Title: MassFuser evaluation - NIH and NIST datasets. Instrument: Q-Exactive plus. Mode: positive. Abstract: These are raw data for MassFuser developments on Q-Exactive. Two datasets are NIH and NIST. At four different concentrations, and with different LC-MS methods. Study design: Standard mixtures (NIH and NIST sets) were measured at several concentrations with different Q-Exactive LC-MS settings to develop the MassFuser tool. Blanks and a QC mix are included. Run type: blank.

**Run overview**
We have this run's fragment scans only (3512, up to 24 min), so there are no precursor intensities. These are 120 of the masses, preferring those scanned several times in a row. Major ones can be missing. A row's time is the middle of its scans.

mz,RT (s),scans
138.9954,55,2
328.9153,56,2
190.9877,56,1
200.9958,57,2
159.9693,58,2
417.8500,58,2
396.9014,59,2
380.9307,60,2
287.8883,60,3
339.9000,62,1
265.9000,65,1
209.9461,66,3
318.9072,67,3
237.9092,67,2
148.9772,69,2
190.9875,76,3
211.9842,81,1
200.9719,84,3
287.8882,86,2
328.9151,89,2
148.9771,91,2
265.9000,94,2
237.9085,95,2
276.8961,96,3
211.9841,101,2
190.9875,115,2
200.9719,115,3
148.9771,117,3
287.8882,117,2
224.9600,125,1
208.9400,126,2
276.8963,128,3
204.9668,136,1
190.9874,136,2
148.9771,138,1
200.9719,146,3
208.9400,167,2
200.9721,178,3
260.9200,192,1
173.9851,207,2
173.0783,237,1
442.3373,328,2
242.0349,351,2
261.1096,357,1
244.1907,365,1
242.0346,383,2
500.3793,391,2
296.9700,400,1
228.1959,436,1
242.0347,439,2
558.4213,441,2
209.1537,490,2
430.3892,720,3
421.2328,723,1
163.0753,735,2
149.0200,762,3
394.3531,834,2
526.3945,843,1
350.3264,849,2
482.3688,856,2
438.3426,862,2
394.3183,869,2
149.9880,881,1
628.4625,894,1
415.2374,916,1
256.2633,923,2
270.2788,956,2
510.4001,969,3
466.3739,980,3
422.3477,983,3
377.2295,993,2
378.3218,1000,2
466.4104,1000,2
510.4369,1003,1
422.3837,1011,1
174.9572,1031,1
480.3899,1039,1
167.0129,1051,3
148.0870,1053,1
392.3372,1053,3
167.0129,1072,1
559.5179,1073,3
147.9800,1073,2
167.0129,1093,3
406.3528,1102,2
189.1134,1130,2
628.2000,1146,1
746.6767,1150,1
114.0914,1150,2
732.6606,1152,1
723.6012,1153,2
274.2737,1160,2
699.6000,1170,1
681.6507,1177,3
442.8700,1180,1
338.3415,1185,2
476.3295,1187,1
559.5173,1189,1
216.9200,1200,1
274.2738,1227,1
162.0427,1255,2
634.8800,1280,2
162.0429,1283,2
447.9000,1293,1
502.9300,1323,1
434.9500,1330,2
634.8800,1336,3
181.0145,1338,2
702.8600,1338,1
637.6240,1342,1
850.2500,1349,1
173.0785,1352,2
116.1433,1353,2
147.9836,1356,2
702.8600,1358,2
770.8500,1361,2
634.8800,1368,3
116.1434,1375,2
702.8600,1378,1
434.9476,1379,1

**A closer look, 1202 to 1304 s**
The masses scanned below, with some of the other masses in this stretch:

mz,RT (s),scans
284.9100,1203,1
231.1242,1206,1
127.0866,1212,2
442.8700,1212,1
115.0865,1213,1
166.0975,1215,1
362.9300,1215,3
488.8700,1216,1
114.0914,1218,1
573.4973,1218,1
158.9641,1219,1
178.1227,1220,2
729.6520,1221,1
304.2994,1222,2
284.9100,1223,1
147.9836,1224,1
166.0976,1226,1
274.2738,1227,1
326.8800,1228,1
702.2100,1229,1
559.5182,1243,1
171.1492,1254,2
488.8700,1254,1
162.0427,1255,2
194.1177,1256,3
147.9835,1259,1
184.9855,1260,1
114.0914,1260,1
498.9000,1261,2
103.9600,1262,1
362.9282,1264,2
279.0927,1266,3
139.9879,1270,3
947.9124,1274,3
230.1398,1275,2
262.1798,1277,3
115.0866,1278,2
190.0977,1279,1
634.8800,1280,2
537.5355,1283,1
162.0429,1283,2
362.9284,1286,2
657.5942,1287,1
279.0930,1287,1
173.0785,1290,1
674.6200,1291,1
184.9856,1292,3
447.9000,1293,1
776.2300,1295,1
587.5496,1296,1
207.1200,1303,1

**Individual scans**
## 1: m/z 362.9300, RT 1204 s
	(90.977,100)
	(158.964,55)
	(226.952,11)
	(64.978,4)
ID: Reads as salt cluster ion. (p = 0.97)

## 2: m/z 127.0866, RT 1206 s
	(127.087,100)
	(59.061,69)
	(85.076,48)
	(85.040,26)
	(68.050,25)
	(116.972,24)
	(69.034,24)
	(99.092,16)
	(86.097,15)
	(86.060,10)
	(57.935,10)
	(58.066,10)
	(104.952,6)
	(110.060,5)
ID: Ion C6H11N2O+, likely [M+H]+ of C6H10N2O; structure open. (p = 0.93).
Peak formulas, by exact mass: 127.087: C6H11N2O+ (precursor) | 110.060: C6H8NO+ (loss of NH3) | 99.092: C5H11N2+ (loss of CO) | 86.060: C4H8NO+ (loss of C2H3N) | 85.076: C4H9N2+ (loss of C2H2O) | 85.040: C3H5N2O+ (loss of C3H6) | 69.034: C4H5O+ (loss of C2H6N2) | 68.050: C4H6N+ (loss of C2H5NO) | 59.061: C2H7N2+ (loss of C4H4O) | 58.066: C3H8N+ (loss of C3H3NO)
Structure candidates for C6H10N2O [M+H]+, most likely first: 0.45 2,4-dimethyl-4,5-dihydro-1H-pyrimidin-6-one, CC1=NC(C)CC(=O)N1 | 0.06 2-methyl-1,4,5,6-tetrahydro-1,3-diazepin-7-one, CC1=NCCCC(=O)N1 | 0.49 other

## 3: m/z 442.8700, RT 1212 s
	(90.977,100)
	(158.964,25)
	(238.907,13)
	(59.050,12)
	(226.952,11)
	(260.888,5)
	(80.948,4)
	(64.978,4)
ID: Reads as inorganic or metal-containing ion. (p = 0.80)

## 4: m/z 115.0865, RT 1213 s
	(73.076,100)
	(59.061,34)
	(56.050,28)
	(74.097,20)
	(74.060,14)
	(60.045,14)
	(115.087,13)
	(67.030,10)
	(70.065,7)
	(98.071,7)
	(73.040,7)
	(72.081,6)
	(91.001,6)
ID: Ion C5H11N2O+, likely [M+H]+ of C5H10N2O; structure open. (p = 0.88).
Peak formulas, by exact mass: 115.087: C5H11N2O+ (precursor) | 74.060: C3H8NO+ (loss of C2H3N) | 73.076: C3H9N2+ (loss of C2H2O) | 73.040: C2H5N2O+ (loss of C3H6) | 72.081: C4H10N+ (loss of HNCO) | 70.065: C4H8N+ (loss of CH3NO) | 67.030: C3H3N2+ | 60.045: C2H6NO+ (loss of C3H5N) | 59.061: C2H7N2+ (loss of C3H4O) | 56.050: C3H6N+ (loss of C2H5NO)
Structure candidates for C5H10N2O [M+H]+, most likely first: 0.12 N-(1-aminopropylidene)acetamide, CCC(N)=NC(C)=O | 0.05 N-ethanimidoyl-N-methylacetamide, CC(=N)N(C)C(C)=O | 0.83 other

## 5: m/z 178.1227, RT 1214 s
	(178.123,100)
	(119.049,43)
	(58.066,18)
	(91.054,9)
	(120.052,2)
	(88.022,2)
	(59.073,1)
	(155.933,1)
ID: Ion formula C11H16NO+; adduct and structure open. (p = 1.00). Likely class: Benzene and substituted derivatives.
Peak formulas, by exact mass: 178.123: C11H16NO+ (precursor) | 119.049: C8H7O+ (loss of C3H9N) | 91.054: C7H7+ (loss of C4H9NO) | 58.066: C3H8N+
Structure candidates for C11H16NO [M]+, most likely first: 0.34 (3-formylphenyl)methyl-trimethylazanium, C[N+](C)(C)Cc1cccc(C=O)c1 | 0.27 (2-formylphenyl)methyl-trimethylazanium, C[N+](C)(C)Cc1ccccc1C=O | 0.16 trimethyl(phenacyl)azanium, C[N+](C)(C)CC(=O)c1ccccc1 | 0.04 (4-formylphenyl)methyl-trimethylazanium, C[N+](C)(C)Cc1ccc(C=O)cc1 | 0.19 other

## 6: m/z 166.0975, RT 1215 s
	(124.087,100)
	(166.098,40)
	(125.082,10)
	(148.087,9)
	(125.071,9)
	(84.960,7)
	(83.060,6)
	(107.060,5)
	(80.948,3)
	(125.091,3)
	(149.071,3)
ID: Ion C8H12N3O+, likely [M+H]+ of C8H11N3O; structure open. (p = 0.88).
Peak formulas, by exact mass: 166.098: C8H12N3O+ (precursor) | 148.087: C8H10N3+ (loss of H2O) | 125.071: C6H9N2O+ (loss of C2H3N) | 124.087: C6H10N3+ (loss of C2H2O) | 107.060: C6H7N2+ (loss of C2H5NO) | 83.060: C4H7N2+ (loss of C4H5NO)
Structure candidates for C8H11N3O [M+H]+, most likely first: 0.09 N-(2,5-dimethylpyrimidin-4-yl)acetamide, CC(=O)Nc1nc(C)ncc1C (in silico) | 0.04 CC(=O)Nc1cnc(C)nc1C (in silico) | 0.04 CC(=O)Nc1nc(C)cnc1C (in silico) | 0.83 other

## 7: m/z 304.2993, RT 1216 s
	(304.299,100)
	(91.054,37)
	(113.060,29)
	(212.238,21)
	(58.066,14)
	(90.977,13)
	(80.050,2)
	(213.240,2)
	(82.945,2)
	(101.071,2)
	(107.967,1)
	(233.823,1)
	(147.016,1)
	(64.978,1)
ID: Benzododecinium, CCCCCCCCCCCC[N+](C)(C)Cc1ccccc1 or a close isomer (C21H38N, [M]+). (p = 0.98). Likely class: Benzene and substituted derivatives.
Peak formulas, by exact mass: 304.299: C21H38N+ (precursor) | 212.238: C14H30N+ (loss of C7H8) | 91.054: C7H7+ | 80.050: C5H6N+ | 58.066: C3H8N+

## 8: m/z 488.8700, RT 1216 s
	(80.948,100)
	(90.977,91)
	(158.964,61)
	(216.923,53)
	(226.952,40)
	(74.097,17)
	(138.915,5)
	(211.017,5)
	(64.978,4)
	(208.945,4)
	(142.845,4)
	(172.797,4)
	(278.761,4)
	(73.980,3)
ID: Reads as inorganic or metal-containing ion. (p = 0.80)

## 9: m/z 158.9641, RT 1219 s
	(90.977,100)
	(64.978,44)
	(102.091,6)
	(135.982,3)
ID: Reads as salt cluster ion. (p = 0.80)

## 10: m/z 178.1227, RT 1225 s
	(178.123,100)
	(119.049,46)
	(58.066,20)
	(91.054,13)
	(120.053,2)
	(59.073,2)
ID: Ion formula C11H16NO+; adduct and structure open. (p = 1.00). Likely class: Benzene and substituted derivatives.
Peak formulas, by exact mass: 178.123: C11H16NO+ (precursor) | 119.049: C8H7O+ (loss of C3H9N) | 91.054: C7H7+ (loss of C4H9NO) | 58.066: C3H8N+
Structure candidates for C11H16NO [M]+, most likely first: 0.34 (3-formylphenyl)methyl-trimethylazanium, C[N+](C)(C)Cc1cccc(C=O)c1 | 0.27 (2-formylphenyl)methyl-trimethylazanium, C[N+](C)(C)Cc1ccccc1C=O | 0.16 trimethyl(phenacyl)azanium, C[N+](C)(C)CC(=O)c1ccccc1 | 0.04 (4-formylphenyl)methyl-trimethylazanium, C[N+](C)(C)Cc1ccc(C=O)cc1 | 0.19 other

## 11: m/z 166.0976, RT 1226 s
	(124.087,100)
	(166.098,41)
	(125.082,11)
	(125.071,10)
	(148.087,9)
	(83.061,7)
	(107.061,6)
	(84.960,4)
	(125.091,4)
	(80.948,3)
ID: Ion C8H12N3O+, likely [M+H]+ of C8H11N3O; structure open. (p = 0.88).
Peak formulas, by exact mass: 166.098: C8H12N3O+ (precursor) | 148.087: C8H10N3+ (loss of H2O) | 125.071: C6H9N2O+ (loss of C2H3N) | 124.087: C6H10N3+ (loss of C2H2O) | 107.061: C6H7N2+ (loss of C2H5NO) | 83.061: C4H7N2+ (loss of C4H5NO)
Structure candidates for C8H11N3O [M+H]+, most likely first: 0.09 N-(2,5-dimethylpyrimidin-4-yl)acetamide, CC(=O)Nc1nc(C)ncc1C (in silico) | 0.04 CC(=O)Nc1cnc(C)nc1C (in silico) | 0.04 CC(=O)Nc1nc(C)cnc1C (in silico) | 0.83 other

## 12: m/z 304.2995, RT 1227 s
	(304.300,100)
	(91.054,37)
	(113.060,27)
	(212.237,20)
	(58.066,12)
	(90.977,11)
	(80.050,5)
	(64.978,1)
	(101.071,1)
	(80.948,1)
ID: Benzododecinium, CCCCCCCCCCCC[N+](C)(C)Cc1ccccc1 or a close isomer (C21H38N, [M]+). (p = 0.99). Likely class: Benzene and substituted derivatives.
Peak formulas, by exact mass: 304.300: C21H38N+ (precursor) | 212.237: C14H30N+ (loss of C7H8) | 91.054: C7H7+ | 80.050: C5H6N+ | 58.066: C3H8N+

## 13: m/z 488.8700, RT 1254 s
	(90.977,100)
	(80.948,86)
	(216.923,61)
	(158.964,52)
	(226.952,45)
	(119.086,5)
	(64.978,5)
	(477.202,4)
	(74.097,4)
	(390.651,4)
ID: Reads as inorganic or metal-containing ion. (p = 0.80)

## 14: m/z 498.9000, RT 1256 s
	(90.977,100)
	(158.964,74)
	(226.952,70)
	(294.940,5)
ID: Reads as salt cluster ion. (p = 0.96)

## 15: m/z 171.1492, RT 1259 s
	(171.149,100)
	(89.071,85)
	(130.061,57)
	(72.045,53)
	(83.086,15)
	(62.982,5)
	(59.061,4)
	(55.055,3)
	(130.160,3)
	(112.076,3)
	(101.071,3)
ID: Tentatively 3-Cyclohexyl-1,1-dimethylurea, CN(C)C(=O)NC1CCCCC1 (C9H18N2O, [M+H]+). (p = 0.55).
Peak formulas, by exact mass: 171.149: C9H19N2O+ (precursor) | 89.071: C3H9N2O+ (loss of C6H10) | 83.086: C6H11+ (loss of C3H8N2O) | 72.045: C3H6NO+ (loss of C6H13N) | 59.061: C2H7N2+
Structure candidates for C9H18N2O [M+H]+, most likely first: 0.55 3-Cyclohexyl-1,1-dimethylurea, CN(C)C(=O)NC1CCCCC1 | 0.45 other

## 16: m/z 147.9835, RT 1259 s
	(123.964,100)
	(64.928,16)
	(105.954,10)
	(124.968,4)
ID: Reads as inorganic or metal-containing ion. (p = 0.80)

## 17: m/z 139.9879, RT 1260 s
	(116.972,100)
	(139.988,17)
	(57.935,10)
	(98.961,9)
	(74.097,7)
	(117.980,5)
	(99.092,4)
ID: Reads as nickel adduct ion (NiC4H6N2+). (p = 0.60)

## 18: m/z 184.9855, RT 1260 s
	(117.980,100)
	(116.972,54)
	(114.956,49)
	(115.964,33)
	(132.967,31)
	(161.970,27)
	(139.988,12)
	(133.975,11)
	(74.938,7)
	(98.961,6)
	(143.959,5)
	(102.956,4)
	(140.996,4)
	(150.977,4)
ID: Reads as inorganic or metal-containing ion. (p = 0.80)

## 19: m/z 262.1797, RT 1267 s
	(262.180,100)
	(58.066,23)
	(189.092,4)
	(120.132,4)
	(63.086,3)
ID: Ion formula probably C16H24NO2+. This scan alone may not settle the call. (p = 0.75).
Peak formulas, by exact mass: 262.180: C16H24NO2+ (precursor) | 189.092: C12H13O2+ (loss of C4H11N) | 58.066: C3H8N+

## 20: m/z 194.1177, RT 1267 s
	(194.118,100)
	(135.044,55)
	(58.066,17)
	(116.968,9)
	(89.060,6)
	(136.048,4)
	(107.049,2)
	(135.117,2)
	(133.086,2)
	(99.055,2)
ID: Tentatively (4-carboxyphenyl)methyl-trimethylazanium, C[N+](C)(C)Cc1ccc(C(=O)O)cc1 (C11H16NO2, [M]+). (p = 0.56).
Peak formulas, by exact mass: 194.118: C11H16NO2+ (precursor) | 135.044: C8H7O2+ (loss of C3H9N) | 107.049: C7H7O+ (loss of C4H9NO) | 58.066: C3H8N+
Structure candidates for C11H16NO2 [M]+, most likely first: 0.56 (4-carboxyphenyl)methyl-trimethylazanium, C[N+](C)(C)Cc1ccc(C(=O)O)cc1 | 0.06 (3-carboxyphenyl)methyl-trimethylazanium, C[N+](C)(C)Cc1cccc(C(=O)O)c1 | 0.38 other

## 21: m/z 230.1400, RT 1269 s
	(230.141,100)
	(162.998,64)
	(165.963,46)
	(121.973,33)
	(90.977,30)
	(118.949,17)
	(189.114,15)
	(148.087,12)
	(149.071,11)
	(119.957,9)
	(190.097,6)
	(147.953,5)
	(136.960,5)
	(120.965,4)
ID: Ion formula probably C12H16N5+. The call may need more than this one scan. Some main peaks are unassigned, so the spectrum may be mixed.

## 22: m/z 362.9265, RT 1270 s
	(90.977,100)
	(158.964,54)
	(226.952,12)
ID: Reads as salt cluster ion. (p = 0.94)

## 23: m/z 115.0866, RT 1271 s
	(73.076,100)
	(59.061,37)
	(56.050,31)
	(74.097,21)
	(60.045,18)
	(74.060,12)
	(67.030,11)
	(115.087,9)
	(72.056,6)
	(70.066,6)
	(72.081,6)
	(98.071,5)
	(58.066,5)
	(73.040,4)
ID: Ion C5H11N2O+, likely [M+H]+ of C5H10N2O; structure open. (p = 0.88).
Peak formulas, by exact mass: 115.087: C5H11N2O+ (precursor) | 74.060: C3H8NO+ (loss of C2H3N) | 73.076: C3H9N2+ (loss of C2H2O) | 72.081: C4H10N+ (loss of HNCO) | 70.066: C4H8N+ (loss of CH3NO) | 67.030: C3H3N2+ | 60.045: C2H6NO+ (loss of C3H5N) | 59.061: C2H7N2+ (loss of C3H4O) | 58.066: C3H8N+ (loss of C2H3NO) | 56.050: C3H6N+ (loss of C2H5NO)
Structure candidates for C5H10N2O [M+H]+, most likely first: 0.12 N-(1-aminopropylidene)acetamide, CCC(N)=NC(C)=O | 0.05 N-ethanimidoyl-N-methylacetamide, CC(=N)N(C)C(C)=O | 0.83 other

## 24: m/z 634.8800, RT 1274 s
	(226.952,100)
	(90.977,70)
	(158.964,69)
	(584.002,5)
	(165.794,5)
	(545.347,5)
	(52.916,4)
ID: Reads as salt cluster ion. (p = 0.80)

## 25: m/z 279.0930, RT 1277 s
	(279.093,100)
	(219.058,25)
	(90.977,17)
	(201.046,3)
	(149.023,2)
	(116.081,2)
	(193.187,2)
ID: Ion formula C18H16OP+; adduct and structure open.

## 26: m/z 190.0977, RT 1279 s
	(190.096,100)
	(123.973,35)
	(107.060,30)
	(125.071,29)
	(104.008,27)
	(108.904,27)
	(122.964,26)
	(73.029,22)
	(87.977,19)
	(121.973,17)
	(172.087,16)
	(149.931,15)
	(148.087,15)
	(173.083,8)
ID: Ion formula probably C10H12N3O+.

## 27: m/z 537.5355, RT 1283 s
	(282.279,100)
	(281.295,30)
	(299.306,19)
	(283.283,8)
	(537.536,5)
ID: [M+H]+ of C34H68N2O2; a weak lead is N-[2-(hexadecanoylamino)ethyl]hexadecanamide, CCCCCCCCCCCCCCCC(=O)NCCNC(=O)CCCCCCCCCCCCCCC or something close to it. (p = 0.68). Likely class: Fatty Acyls.
Peak formulas, by exact mass: 537.536: C34H69N2O2+ (precursor) | 299.306: C18H39N2O+ | 282.279: C18H36NO+ | 281.295: C18H37N2+

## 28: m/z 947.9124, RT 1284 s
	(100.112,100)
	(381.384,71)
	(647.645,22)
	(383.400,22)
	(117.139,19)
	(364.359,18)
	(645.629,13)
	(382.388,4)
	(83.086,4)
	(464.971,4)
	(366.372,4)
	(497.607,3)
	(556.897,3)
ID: No confident formula. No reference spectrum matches.

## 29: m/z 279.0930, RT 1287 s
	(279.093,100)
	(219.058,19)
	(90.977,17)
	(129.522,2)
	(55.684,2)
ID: Ion formula probably C18H16OP+. This scan alone may not settle the call.

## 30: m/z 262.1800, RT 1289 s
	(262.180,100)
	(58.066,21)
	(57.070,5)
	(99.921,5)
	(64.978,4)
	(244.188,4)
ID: Ion formula C16H24NO2+; adduct and structure open. This scan alone may not settle the call. (p = 0.91).
Peak formulas, by exact mass: 262.180: C16H24NO2+ (precursor) | 58.066: C3H8N+ | 57.070: C4H9+

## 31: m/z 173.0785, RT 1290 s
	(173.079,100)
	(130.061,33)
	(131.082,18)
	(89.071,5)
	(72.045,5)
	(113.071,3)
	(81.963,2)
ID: No confident formula. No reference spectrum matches.

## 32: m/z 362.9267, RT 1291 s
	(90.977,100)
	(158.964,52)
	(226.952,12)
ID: Reads as salt cluster ion. (p = 0.94)

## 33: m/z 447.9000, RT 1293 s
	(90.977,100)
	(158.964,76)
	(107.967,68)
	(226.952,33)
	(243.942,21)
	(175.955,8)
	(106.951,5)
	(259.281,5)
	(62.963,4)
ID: Reads as inorganic or metal-containing ion. (p = 0.80)

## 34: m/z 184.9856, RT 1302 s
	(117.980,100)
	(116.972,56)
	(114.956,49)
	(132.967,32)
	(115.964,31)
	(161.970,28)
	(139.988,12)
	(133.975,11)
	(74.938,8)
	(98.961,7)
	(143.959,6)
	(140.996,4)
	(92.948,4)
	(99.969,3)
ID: Reads as inorganic or metal-containing ion. (p = 0.80)

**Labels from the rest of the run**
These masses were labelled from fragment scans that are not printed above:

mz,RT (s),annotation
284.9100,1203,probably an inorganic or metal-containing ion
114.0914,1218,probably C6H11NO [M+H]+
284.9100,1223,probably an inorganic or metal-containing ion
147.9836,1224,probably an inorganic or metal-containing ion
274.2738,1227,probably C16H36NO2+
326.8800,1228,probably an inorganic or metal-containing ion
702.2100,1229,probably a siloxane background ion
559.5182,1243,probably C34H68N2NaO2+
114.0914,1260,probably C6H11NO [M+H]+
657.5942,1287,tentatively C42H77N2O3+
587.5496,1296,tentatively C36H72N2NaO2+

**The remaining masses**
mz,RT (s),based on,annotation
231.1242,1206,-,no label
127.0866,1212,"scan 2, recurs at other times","probably C6H10N2O [M+H]+ (perhaps background, or a peak's tail)"
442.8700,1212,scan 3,probably an inorganic or metal-containing ion
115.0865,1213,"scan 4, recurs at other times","probably C5H10N2O [M+H]+ (perhaps background, or a peak's tail)"
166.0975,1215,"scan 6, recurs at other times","probably C8H11N3O [M+H]+ (perhaps background, or a peak's tail)"
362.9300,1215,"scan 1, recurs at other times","probably a salt cluster ion (perhaps background, or a peak's tail)"
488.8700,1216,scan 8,probably an inorganic or metal-containing ion
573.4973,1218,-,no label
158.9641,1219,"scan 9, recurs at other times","probably a salt cluster ion (perhaps background, or a peak's tail)"
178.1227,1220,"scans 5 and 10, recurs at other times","C11H16NO+ (perhaps background, or a peak's tail)"
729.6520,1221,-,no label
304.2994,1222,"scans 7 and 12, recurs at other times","Benzododecinium or an isomer, C21H38N [M]+, usually a lab contaminant (perhaps background, or a peak's tail)"
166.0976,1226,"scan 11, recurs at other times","probably C8H11N3O [M+H]+ (perhaps background, or a peak's tail)"
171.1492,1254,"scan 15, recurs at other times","tentatively 3-Cyclohexyl-1,1-dimethylurea, C9H18N2O [M+H]+ (perhaps background, or a peak's tail)"
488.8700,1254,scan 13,probably an inorganic or metal-containing ion
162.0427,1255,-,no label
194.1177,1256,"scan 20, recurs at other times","tentatively (4-carboxyphenyl)methyl-trimethylazanium, C11H16NO2 [M]+, usually a lab contaminant (perhaps background, or a peak's tail)"
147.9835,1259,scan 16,probably an inorganic or metal-containing ion
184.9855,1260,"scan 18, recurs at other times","probably an inorganic or metal-containing ion (perhaps background, or a peak's tail)"
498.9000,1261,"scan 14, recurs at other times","probably a salt cluster ion (perhaps background, or a peak's tail)"
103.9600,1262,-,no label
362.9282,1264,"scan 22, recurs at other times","probably a salt cluster ion (perhaps background, or a peak's tail)"
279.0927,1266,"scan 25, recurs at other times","probably C18H16OP+ (perhaps background, or a peak's tail)"
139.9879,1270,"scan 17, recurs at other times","probably a nickel adduct ion (perhaps background, or a peak's tail)"
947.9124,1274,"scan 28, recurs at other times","no label (perhaps background, or a peak's tail)"
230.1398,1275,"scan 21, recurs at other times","tentatively C12H16N5+ (the spectrum may be mixed) (perhaps background, or a peak's tail)"
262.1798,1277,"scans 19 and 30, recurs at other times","tentatively C16H24NO2+ (perhaps background, or a peak's tail)"
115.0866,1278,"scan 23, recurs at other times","probably C5H10N2O [M+H]+ (perhaps background, or a peak's tail)"
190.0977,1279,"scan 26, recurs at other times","tentatively C10H12N3O+ (perhaps background, or a peak's tail)"
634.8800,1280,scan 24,probably a salt cluster ion
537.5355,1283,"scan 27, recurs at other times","tentatively N-[2-(hexadecanoylamino)ethyl]hexadecanamide or an isomer, C34H68N2O2 [M+H]+, usually a lab contaminant (perhaps background, or a peak's tail)"
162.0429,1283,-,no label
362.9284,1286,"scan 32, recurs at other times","probably a salt cluster ion (perhaps background, or a peak's tail)"
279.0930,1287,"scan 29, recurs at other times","tentatively C18H16OP+ (perhaps background, or a peak's tail)"
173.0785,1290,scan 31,no label
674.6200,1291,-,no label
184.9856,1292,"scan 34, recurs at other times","probably an inorganic or metal-containing ion (perhaps background, or a peak's tail)"
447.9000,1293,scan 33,probably an inorganic or metal-containing ion
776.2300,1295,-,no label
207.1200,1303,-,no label